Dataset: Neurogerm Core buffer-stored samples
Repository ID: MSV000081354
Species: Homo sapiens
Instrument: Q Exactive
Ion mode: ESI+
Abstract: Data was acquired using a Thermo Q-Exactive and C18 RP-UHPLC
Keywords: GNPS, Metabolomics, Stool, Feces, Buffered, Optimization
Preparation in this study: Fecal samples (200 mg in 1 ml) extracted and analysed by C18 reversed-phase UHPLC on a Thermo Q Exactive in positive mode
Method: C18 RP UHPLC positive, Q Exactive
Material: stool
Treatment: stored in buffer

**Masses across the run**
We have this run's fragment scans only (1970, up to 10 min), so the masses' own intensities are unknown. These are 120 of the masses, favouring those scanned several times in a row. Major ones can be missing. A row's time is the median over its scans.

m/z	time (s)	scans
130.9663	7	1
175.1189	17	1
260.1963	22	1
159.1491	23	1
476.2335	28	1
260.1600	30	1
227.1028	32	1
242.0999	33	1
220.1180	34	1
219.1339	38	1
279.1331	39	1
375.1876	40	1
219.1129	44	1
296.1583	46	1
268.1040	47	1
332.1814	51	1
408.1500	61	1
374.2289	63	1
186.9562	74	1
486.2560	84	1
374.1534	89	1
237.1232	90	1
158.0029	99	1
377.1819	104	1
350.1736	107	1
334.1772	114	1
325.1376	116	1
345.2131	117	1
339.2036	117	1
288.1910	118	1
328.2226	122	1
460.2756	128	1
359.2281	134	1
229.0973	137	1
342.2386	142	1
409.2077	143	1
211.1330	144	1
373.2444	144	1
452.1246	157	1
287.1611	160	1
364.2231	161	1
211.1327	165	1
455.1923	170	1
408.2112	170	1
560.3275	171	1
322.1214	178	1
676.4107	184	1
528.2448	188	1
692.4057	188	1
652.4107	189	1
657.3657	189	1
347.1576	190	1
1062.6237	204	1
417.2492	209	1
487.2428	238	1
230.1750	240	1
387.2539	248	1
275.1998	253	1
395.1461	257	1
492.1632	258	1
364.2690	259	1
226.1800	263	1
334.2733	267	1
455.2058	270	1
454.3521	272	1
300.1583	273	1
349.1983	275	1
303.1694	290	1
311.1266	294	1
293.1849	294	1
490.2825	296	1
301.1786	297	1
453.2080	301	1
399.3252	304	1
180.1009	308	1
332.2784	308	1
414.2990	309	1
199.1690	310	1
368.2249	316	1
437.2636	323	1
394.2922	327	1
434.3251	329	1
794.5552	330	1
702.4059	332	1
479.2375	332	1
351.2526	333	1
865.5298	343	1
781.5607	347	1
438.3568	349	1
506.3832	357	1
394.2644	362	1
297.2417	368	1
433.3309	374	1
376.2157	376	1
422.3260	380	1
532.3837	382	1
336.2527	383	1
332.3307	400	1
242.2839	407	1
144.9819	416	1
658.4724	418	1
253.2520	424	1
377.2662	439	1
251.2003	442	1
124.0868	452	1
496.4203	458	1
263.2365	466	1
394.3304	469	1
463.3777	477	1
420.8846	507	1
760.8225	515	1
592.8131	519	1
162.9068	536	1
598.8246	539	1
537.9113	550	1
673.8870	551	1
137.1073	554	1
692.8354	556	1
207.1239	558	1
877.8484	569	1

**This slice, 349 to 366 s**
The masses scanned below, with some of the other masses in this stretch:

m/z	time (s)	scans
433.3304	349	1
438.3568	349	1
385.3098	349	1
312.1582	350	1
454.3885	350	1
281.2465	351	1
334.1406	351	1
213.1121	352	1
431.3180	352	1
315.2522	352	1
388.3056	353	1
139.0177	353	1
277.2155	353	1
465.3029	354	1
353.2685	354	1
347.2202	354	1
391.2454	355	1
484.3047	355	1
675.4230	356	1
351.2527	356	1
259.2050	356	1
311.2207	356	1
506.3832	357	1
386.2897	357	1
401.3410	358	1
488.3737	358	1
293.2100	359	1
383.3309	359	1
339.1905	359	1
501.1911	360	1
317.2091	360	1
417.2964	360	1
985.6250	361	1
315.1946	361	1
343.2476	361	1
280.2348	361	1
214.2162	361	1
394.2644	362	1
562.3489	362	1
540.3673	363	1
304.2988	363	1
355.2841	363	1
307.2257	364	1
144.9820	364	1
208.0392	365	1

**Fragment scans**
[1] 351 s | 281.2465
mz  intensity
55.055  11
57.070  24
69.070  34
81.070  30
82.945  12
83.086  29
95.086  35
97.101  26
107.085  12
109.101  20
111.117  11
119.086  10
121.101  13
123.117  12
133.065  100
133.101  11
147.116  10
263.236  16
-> The ion is C18H33O2+.
Peak assignments: 55.055 C4H7+; 57.070 C4H9+; 69.070 C5H9+; 81.070 C6H9+; 83.086 C6H11+; 95.086 C7H11+; 97.101 C7H13+; 107.085 C8H11+; 109.101 C8H13+; 111.117 C8H15+; 119.086 C9H11+; 121.101 C9H13+; 123.117 C9H15+; 133.101 C10H13+; 147.116 C11H15+; 263.236 C18H31O+

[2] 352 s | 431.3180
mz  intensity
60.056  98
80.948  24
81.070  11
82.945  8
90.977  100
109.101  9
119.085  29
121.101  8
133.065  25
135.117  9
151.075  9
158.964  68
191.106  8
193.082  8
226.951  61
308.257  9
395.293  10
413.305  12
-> By mass alone: 135.117 C10H15+, 121.101 C9H13+, 119.085 C9H11+, 109.101 C8H13+, 81.070 C6H9+. No confident formula. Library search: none.

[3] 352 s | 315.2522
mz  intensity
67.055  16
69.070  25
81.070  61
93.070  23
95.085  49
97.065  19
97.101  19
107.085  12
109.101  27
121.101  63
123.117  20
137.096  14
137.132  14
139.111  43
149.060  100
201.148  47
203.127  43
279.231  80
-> Tentative: FA 18:1;O2 (C18H34O4, [M+H]+). Class: fatty acid.
Peak assignments: 67.055 C5H7+; 69.070 C5H9+; 81.070 C6H9+; 93.070 C7H9+; 95.085 C7H11+; 97.101 C7H13+; 107.085 C8H11+; 109.101 C8H13+; 121.101 C9H13+; 123.117 C9H15+; 137.132 C10H17+; 279.231 C18H31O2+

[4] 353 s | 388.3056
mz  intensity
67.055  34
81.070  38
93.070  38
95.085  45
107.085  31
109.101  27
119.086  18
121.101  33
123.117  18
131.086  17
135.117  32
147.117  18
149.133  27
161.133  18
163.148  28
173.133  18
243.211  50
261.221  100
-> A weak lead: MG 18:2;O, C21H38O5, [M+NH4]+.
Peak assignments: 67.055 C5H7+; 81.070 C6H9+; 93.070 C7H9+; 95.085 C7H11+; 107.085 C8H11+; 109.101 C8H13+; 119.086 C9H11+; 121.101 C9H13+; 123.117 C9H15+; 131.086 C10H11+; 135.117 C10H15+; 147.117 C11H15+; 149.133 C11H17+; 161.133 C12H17+; 163.148 C12H19+; 173.133 C13H17+; 243.211 C18H27+; 261.221 C18H29O+

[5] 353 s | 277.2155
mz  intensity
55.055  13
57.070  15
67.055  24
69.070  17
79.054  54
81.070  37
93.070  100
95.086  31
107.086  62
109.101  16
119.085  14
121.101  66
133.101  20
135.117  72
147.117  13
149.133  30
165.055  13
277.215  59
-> The ion is C18H29O2+. Class: Fatty Acyls.
Peak assignments: 55.055 C4H7+; 57.070 C4H9+; 67.055 C5H7+; 69.070 C5H9+; 79.054 C6H7+; 81.070 C6H9+; 93.070 C7H9+; 95.086 C7H11+; 107.086 C8H11+; 109.101 C8H13+; 119.085 C9H11+; 121.101 C9H13+; 133.101 C10H13+; 135.117 C10H15+; 147.117 C11H15+; 149.133 C11H17+; 277.215 C18H29O2+ (precursor)

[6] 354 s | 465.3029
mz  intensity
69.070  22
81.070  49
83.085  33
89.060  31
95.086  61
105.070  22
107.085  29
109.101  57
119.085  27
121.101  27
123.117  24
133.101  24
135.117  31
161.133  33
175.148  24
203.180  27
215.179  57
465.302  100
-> Likely formula C27H48O6S ([M+H-2H2O]+, ion C27H45O4S+). Class: Steroids and steroid derivatives.
Chance of each structure: CC(CCCC(C)C1CCC2C3C(O)CC4CC(O)CCC4(C)C3CCC12C)COS(=O)(=O)O as [M+H-2H2O]+ (in silico): 10%; CC(C)=CCCC(C)C1CCC2C3CC=C4CC(OS(=O)(=O)O)CCC4(C)C3CCC12C as [M+H]+: 7%; CC(C)C(CCC(C)C1CCC2C3C(O)CC4CC(O)CCC4(C)C3CCC12C)OS(=O)(=O)O as [M+H-2H2O]+: 5%; none of these: 78%
Peak assignments: 69.070 C5H9+; 81.070 C6H9+; 83.085 C6H11+; 95.086 C7H11+; 105.070 C8H9+; 107.085 C8H11+; 109.101 C8H13+; 119.085 C9H11+; 121.101 C9H13+; 123.117 C9H15+; 133.101 C10H13+; 135.117 C10H15+; 161.133 C12H17+; 175.148 C13H19+; 203.180 C15H23+; 215.179 C16H23+; 465.302 C27H45O4S+ (precursor)

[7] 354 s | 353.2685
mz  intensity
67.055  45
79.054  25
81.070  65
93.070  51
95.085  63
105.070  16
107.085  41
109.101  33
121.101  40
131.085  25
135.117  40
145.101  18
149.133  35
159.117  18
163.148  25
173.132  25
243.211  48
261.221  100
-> Appears at about the same time as scan 4, and the two masses fit one molecule, C21H38O5, as [M+NH4]+ there and [M+H-H2O]+ here. From this scan alone: Lipid MG 18:3 (C21H36O4, [M+H]+); chains and positions are not fixed.
Peak assignments: 67.055 C5H7+; 79.054 C6H7+; 81.070 C6H9+; 93.070 C7H9+; 95.085 C7H11+; 105.070 C8H9+; 107.085 C8H11+; 109.101 C8H13+; 121.101 C9H13+; 131.085 C10H11+; 135.117 C10H15+; 145.101 C11H13+; 149.133 C11H17+; 159.117 C12H15+; 163.148 C12H19+; 173.132 C13H17+; 243.211 C18H27+; 261.221 C18H29O+

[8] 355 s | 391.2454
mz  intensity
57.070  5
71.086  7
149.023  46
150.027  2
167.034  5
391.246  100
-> Likely formula C21H36O5 ([M+Na]+, ion C21H36NaO5+). Class: Fatty Acyls. This ion alone may not settle the call.
Peak assignments: 57.070 C4H9+; 71.086 C5H11+; 149.023 C8H5O3+; 167.034 C8H7O4+; 391.246 C21H36NaO5+ (precursor)

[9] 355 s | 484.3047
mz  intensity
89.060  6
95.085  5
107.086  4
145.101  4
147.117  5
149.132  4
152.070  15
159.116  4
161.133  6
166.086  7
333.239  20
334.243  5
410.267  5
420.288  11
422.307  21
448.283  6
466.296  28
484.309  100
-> Losses from the precursor: H2O to 466.296, 2 H2O to 448.283, CH2O2 + H2O to 420.288. By mass alone: 161.133 C12H17+, 159.116 C12H15+, 152.070 C8H10NO2+, 149.132 C11H17+, 147.117 C11H15+, 145.101 C11H13+, 107.086 C8H11+, 95.085 C7H11+, 89.060 C4H9O2+. No confident formula. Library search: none.

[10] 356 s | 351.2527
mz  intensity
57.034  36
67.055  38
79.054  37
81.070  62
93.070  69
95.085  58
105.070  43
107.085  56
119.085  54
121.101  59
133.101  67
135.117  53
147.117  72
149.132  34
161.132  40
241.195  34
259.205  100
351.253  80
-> The ion is C21H35O4+.
Peak assignments: 57.034 C3H5O+; 67.055 C5H7+; 79.054 C6H7+; 81.070 C6H9+; 93.070 C7H9+; 95.085 C7H11+; 105.070 C8H9+; 107.085 C8H11+; 119.085 C9H11+; 121.101 C9H13+; 133.101 C10H13+; 135.117 C10H15+; 147.117 C11H15+; 149.132 C11H17+; 161.132 C12H17+; 241.195 C18H25+; 259.205 C18H27O+; 351.253 C21H35O4+ (precursor)

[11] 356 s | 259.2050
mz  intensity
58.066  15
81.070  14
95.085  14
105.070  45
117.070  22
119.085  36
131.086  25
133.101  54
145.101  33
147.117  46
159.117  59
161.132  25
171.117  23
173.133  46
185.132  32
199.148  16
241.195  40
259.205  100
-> The ion is C18H27O+. Class: Fatty Acyls.
Peak assignments: 81.070 C6H9+; 95.085 C7H11+; 105.070 C8H9+; 117.070 C9H9+; 119.085 C9H11+; 131.086 C10H11+; 133.101 C10H13+; 145.101 C11H13+; 147.117 C11H15+; 159.117 C12H15+; 161.132 C12H17+; 171.117 C13H15+; 173.133 C13H17+; 185.132 C14H17+; 199.148 C15H19+; 241.195 C18H25+; 259.205 C18H27O+ (precursor)

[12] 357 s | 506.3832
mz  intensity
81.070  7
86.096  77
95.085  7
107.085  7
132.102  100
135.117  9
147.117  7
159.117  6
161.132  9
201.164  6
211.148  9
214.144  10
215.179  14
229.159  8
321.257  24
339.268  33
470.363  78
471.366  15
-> [M+H]+ of C30H51NO5; probably leucinodeoxycholic acid, CC(C)CC(NC(=O)CCC(C)C1CCC2C3CCC4CC(O)CCC4(C)C3CC(O)C12C)C(=O)O or a near isomer. Class: Steroids and steroid derivatives.
Peak assignments: 81.070 C6H9+; 86.096 C5H12N+; 95.085 C7H11+; 107.085 C8H11+; 132.102 C6H14NO2+; 135.117 C10H15+; 147.117 C11H15+; 159.117 C12H15+; 161.132 C12H17+; 201.164 C15H21+; 211.148 C16H19+; 214.144 C11H20NO3+; 215.179 C16H23+; 229.159 C16H21O+; 470.363 C30H48NO3+

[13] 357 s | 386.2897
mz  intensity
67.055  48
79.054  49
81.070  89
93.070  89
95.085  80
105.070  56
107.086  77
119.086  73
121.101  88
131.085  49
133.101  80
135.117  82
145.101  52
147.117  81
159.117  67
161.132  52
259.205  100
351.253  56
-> Comes out with scan 8, and together they fit one molecule, C21H36O5, as [M+Na]+ there and [M+NH4]+ here. The ion is then C21H40NO5+.
Peak assignments: 67.055 C5H7+; 79.054 C6H7+; 81.070 C6H9+; 93.070 C7H9+; 95.085 C7H11+; 105.070 C8H9+; 107.086 C8H11+; 119.086 C9H11+; 121.101 C9H13+; 131.085 C10H11+; 133.101 C10H13+; 135.117 C10H15+; 145.101 C11H13+; 147.117 C11H15+; 159.117 C12H15+; 161.132 C12H17+; 259.205 C18H27O+; 351.253 C21H35O4+

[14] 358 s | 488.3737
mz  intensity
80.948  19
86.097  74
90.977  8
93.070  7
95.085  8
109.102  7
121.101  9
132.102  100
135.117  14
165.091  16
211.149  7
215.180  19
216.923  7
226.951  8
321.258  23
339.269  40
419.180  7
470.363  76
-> Comes out with scan 12, and the two masses fit one molecule, C30H51NO5, as [M+H]+ there and [M+H-H2O]+ here. So this ion is probably C30H50NO4+.
Peak assignments: 86.097 C5H12N+; 93.070 C7H9+; 95.085 C7H11+; 109.102 C8H13+; 121.101 C9H13+; 132.102 C6H14NO2+; 135.117 C10H15+; 165.091 C10H13O2+; 211.149 C16H19+; 215.180 C16H23+; 339.269 C24H35O+; 470.363 C30H48NO3+

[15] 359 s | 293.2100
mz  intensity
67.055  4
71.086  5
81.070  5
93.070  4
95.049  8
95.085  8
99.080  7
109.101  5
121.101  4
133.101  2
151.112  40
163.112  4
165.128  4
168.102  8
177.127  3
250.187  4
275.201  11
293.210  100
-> The ion is C18H29O3+.
Peak assignments: 67.055 C5H7+; 71.086 C5H11+; 81.070 C6H9+; 93.070 C7H9+; 95.049 C6H7O+; 95.085 C7H11+; 99.080 C6H11O+; 109.101 C8H13+; 121.101 C9H13+; 133.101 C10H13+; 151.112 C10H15O+; 163.112 C11H15O+; 165.128 C11H17O+; 177.127 C12H17O+; 275.201 C18H27O2+; 293.210 C18H29O3+ (precursor)

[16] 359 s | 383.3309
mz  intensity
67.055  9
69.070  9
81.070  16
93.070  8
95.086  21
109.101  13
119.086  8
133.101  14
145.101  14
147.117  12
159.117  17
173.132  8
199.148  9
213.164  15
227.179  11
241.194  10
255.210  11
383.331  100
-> The ion is C27H43O+. Class: Steroids and steroid derivatives.
Peak assignments: 67.055 C5H7+; 69.070 C5H9+; 81.070 C6H9+; 93.070 C7H9+; 95.086 C7H11+; 109.101 C8H13+; 119.086 C9H11+; 133.101 C10H13+; 145.101 C11H13+; 147.117 C11H15+; 159.117 C12H15+; 173.132 C13H17+; 199.148 C15H19+; 213.164 C16H21+; 227.179 C17H23+; 241.194 C18H25+; 255.210 C19H27+; 383.331 C27H43O+ (precursor)

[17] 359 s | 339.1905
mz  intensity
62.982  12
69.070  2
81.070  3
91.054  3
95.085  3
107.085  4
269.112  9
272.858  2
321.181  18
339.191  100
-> Losses from the precursor: H2O to 321.181. By mass alone: 107.085 C8H11+, 95.085 C7H11+, 91.054 C7H7+, 81.070 C6H9+, 69.070 C5H9+. No confident formula. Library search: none.

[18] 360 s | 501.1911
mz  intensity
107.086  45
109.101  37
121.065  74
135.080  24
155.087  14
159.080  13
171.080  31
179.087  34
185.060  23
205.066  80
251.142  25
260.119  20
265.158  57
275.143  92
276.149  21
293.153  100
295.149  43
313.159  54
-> Fluticasone propionate, C25H31F3O5S, [M+H]+, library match (level 2). SMILES CCC(=O)OC1(C(=O)SCF)C(C)CC2C3CC(F)C4=CC(=O)C=CC4(C)C3(F)C(O)CC21C. (Lipids and lipid-like molecules / Steroids and steroid derivatives).
Peak assignments: 107.086 C8H11+; 109.101 C8H13+; 121.065 C8H9O+; 135.080 C9H11O+; 155.087 C9H12FO+; 159.080 C11H11O+; 171.080 C12H11O+; 179.087 C11H12FO+; 251.142 C18H19O+; 265.158 C19H21O+; 275.143 C20H19O+; 293.153 C20H21O2+

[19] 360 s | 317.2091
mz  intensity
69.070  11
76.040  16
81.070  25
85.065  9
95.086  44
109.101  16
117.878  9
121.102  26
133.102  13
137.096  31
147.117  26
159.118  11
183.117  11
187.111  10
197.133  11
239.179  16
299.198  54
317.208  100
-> Losses from the precursor: H2O to 299.198. By mass alone: 147.117 C11H15+, 137.096 C9H13O+, 133.102 C10H13+, 121.102 C9H13+, 109.101 C8H13+, 95.086 C7H11+, 85.065 C5H9O+, 81.070 C6H9+, 76.040 C2H6NO2+, 69.070 C5H9+. No confident formula. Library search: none.

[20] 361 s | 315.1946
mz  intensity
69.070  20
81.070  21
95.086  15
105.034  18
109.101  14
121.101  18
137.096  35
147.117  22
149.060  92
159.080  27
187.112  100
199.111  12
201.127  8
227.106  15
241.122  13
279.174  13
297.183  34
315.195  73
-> [M+H]+ of C20H26O3; best candidate, uncertain: 4-Oxoretinoic acid, CC(C=CC1=C(C)C(=O)CCC1(C)C)=CC=CC(C)=CC(=O)O. Class: Prenol lipids.
Chance of each structure for C20H26O3 [M+H]+: 4-Oxoretinoic acid, CC(C=CC1=C(C)C(=O)CCC1(C)C)=CC=CC(C)=CC(=O)O: 53%; DACP analog of retinoic acid, CC(=O)C1=C(C=CC(C)=CC=CC(C)=CC(=O)O)C(C)(C)CC1: 3%; none of these: 44%
Peak assignments: 69.070 C5H9+; 81.070 C6H9+; 95.086 C7H11+; 105.034 C7H5O+; 109.101 C8H13+; 121.101 C9H13+; 137.096 C9H13O+; 147.117 C11H15+; 149.060 C9H9O2+; 159.080 C11H11O+; 187.112 C13H15O+; 199.111 C14H15O+; 201.127 C14H17O+; 227.106 C15H15O2+; 241.122 C16H17O2+; 279.174 C20H23O+; 315.195 C20H27O3+ (precursor)

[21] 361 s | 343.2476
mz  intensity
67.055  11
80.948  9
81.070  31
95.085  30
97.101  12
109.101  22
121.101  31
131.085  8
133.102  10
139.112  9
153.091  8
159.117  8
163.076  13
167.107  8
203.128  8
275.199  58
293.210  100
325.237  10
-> Likely formula C19H34O5 ([M+H]+, ion C19H35O5+).
Chance of each structure for C19H34O5 [M+H]+: 13-Hydroxy-9-methoxy-10-oxo-11-octadecenoic acid, CCCCCC(O)C=CC(=O)C(CCCCCCCC(=O)O)OC: 9%; none of these: 91%
Peak assignments: 67.055 C5H7+; 81.070 C6H9+; 95.085 C7H11+; 97.101 C7H13+; 109.101 C8H13+; 121.101 C9H13+; 131.085 C10H11+; 133.102 C10H13+; 139.112 C9H15O+; 153.091 C9H13O2+; 159.117 C12H15+; 163.076 C10H11O2+; 167.107 C10H15O2+; 203.128 C10H19O4+; 275.199 C18H27O2+; 293.210 C18H29O3+; 325.237 C19H33O4+

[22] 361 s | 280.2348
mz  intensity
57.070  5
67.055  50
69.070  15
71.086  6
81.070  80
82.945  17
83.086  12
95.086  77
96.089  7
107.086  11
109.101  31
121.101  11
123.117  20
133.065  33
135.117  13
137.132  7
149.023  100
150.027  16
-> Best ion formula, uncertain: C18H31O2+. The selected precursor is its M+1 isotope peak.

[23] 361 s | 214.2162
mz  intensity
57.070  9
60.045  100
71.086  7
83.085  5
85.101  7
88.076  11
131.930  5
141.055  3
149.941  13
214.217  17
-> Likely formula C13H27NO ([M+H]+, ion C13H28NO+).
Chance of each structure for C13H27NO [M+H]+: N-(9-methyldecyl)acetamide, CC(=O)NCCCCCCCCC(C)C: 19%; N-undecylacetamide, CCCCCCCCCCCNC(C)=O (in silico): 3%; none of these: 78%
Peak assignments: 57.070 C4H9+; 60.045 C2H6NO+; 71.086 C5H11+; 83.085 C6H11+; 85.101 C6H13+; 88.076 C4H10NO+; 214.217 C13H28NO+ (precursor)

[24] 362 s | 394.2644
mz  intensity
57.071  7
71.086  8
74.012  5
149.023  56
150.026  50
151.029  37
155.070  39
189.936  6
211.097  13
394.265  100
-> By mass alone: 155.070 C8H11O3+, 71.086 C5H11+, 57.071 C4H9+. No confident formula. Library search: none.

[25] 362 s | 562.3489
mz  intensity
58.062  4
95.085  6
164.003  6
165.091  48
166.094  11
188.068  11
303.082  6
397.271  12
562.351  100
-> [M+Na]+ of C33H49NO5; best candidate, uncertain: Phe-DCA, CC(CCC(=O)NC(Cc1ccccc1)C(=O)O)C1CCC2C3CCC4CC(O)CCC4(C)C3CC(O)C12C. Class: Steroids and steroid derivatives. This ion alone may not settle the call.
Peak assignments: 95.085 C7H11+; 165.091 C10H13O2+; 188.068 C9H11NNaO2+; 397.271 C24H38NaO3+; 562.351 C33H49NNaO5+ (precursor)

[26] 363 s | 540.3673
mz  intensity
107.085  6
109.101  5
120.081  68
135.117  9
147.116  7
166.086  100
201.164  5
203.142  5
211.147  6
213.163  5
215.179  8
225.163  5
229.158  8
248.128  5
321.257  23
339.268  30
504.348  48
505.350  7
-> Elutes with scan 25, and the two masses fit one molecule, C33H49NO5, as [M+Na]+ there and [M+H]+ here. C33H49NO5, seen as [M+H]+. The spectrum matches Phe-DCA, OC1CCC2(C)C(CCC3C2CC(O)C2(C)C(C(C)CCC(=O)NC(Cc4ccccc4)C(=O)O)CCC32)C1 (MSI level 2). Alternative with the same formula: Phenylalanine conjugated chenodeoxycholic acid (CC(CCC(=O)NC(Cc1ccccc1)C(=O)O)C1CCC2C3C(O)CC4CC(O)CCC4(C)C3CCC12C).
Peak assignments: 107.085 C8H11+; 109.101 C8H13+; 120.081 C8H10N+; 135.117 C10H15+; 147.116 C11H15+; 166.086 C9H12NO2+; 201.164 C15H21+; 203.142 C14H19O+; 211.147 C16H19+; 213.163 C16H21+; 215.179 C16H23+; 225.163 C17H21+; 229.158 C16H21O+; 248.128 C14H18NO3+; 321.257 C24H33+; 339.268 C24H35O+; 504.348 C33H46NO3+

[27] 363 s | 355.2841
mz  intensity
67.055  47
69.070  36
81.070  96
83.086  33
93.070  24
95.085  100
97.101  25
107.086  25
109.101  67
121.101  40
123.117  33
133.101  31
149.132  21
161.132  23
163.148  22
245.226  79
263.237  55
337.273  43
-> Likely formula C21H38O4 ([M+H]+, ion C21H39O4+).
Peak assignments: 67.055 C5H7+; 69.070 C5H9+; 81.070 C6H9+; 83.086 C6H11+; 93.070 C7H9+; 95.085 C7H11+; 97.101 C7H13+; 107.086 C8H11+; 109.101 C8H13+; 121.101 C9H13+; 123.117 C9H15+; 133.101 C10H13+; 149.132 C11H17+; 161.132 C12H17+; 163.148 C12H19+; 245.226 C18H29+; 263.237 C18H31O+; 337.273 C21H37O3+

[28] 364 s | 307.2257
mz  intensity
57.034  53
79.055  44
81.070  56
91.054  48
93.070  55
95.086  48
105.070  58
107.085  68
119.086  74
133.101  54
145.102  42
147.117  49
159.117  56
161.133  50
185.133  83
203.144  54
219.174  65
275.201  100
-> The ion is C19H31O3+.
Peak assignments: 57.034 C3H5O+; 79.055 C6H7+; 81.070 C6H9+; 91.054 C7H7+; 93.070 C7H9+; 95.086 C7H11+; 105.070 C8H9+; 107.085 C8H11+; 119.086 C9H11+; 133.101 C10H13+; 145.102 C11H13+; 147.117 C11H15+; 159.117 C12H15+; 161.133 C12H17+; 203.144 C14H19O+; 219.174 C15H23O+; 275.201 C18H27O2+

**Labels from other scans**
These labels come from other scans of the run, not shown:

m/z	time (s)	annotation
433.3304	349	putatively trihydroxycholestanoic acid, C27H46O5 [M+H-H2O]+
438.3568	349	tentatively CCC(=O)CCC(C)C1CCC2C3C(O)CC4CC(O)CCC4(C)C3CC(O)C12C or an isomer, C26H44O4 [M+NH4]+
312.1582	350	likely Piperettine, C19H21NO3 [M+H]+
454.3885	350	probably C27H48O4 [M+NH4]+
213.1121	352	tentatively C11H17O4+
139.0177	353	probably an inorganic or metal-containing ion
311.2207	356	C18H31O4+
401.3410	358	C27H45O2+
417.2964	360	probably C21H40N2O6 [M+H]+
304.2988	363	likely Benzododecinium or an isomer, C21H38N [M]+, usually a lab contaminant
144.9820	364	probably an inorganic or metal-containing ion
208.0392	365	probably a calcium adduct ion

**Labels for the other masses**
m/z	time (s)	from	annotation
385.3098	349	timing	probably [M+H-2H2O]+ of the molecule that gives 438.3568 (C26H44O4)
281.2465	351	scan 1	C18H33O2+
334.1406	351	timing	probably [M+Na]+ of the molecule that gives 312.1582 (likely Piperettine)
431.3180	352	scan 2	unknown
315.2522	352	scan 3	tentatively FA 18:1;O2 or an isomer, C18H34O4 [M+H]+
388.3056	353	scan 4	tentatively MG 18:2;O, C21H38O5 [M+NH4]+
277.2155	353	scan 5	C18H29O2+
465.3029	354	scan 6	probably C27H48O6S [M+H-2H2O]+
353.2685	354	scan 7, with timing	MG 18:3, C21H36O4 [M+H]+, though it may just be [M+H-H2O]+ of the molecule that gives 388.3056 (tentatively MG 18:2;O)
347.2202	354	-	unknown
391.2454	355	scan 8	probably C21H36O5 [M+Na]+
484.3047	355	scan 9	unknown
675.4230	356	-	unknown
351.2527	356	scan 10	C21H35O4+
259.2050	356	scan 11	C18H27O+
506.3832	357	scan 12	likely leucinodeoxycholic acid or an isomer, C30H51NO5 [M+H]+
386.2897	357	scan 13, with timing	probably [M+NH4]+ of the molecule that gives 391.2454 (C21H36O5)
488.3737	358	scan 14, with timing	probably [M+H-H2O]+ of the molecule that gives 506.3832 (likely leucinodeoxycholic acid or an isomer)
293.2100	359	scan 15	C18H29O3+
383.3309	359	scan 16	C27H43O+
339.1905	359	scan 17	unknown
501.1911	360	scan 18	putatively Fluticasone propionate, C25H31F3O5S [M+H]+
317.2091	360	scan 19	unknown
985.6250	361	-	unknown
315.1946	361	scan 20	tentatively 4-Oxoretinoic acid, C20H26O3 [M+H]+
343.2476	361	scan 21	probably C19H34O5 [M+H]+
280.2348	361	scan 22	perhaps an isotope peak of C18H31O2+
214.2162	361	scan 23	probably C13H27NO [M+H]+
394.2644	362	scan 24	unknown
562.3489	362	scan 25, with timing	probably [M+Na]+ of the molecule that gives 540.3673 (putatively Phe-DCA or an isomer)
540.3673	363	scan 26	putatively Phe-DCA or an isomer, C33H49NO5 [M+H]+
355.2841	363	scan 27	probably C21H38O4 [M+H]+
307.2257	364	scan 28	C19H31O3+

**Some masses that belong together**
- At 349 s, 2 masses probably come from one molecule, tentatively CCC(=O)CCC(C)C1CCC2C3C(O)CC4CC(O)CCC4(C)C3CC(O)C12C or an isomer (C26H44O4): 438.3568 [M+NH4]+ and 385.3098 [M+H-2H2O]+.
- At 350 s, 2 masses probably come from one molecule, likely Piperettine (C19H21NO3): 312.1582 [M+H]+ and 334.1406 [M+Na]+.
- At 355 s, 2 masses probably come from one molecule, C21H36O5: 391.2454 [M+Na]+ and 386.2897 [M+NH4]+.
- At 357 s, 2 masses probably come from one molecule, likely leucinodeoxycholic acid or an isomer (C30H51NO5): 506.3832 [M+H]+ and 488.3737 [M+H-H2O]+.
- At 363 s, 2 masses probably come from one molecule, putatively Phe-DCA or an isomer (C33H49NO5): 540.3673 [M+H]+ and 562.3489 [M+Na]+.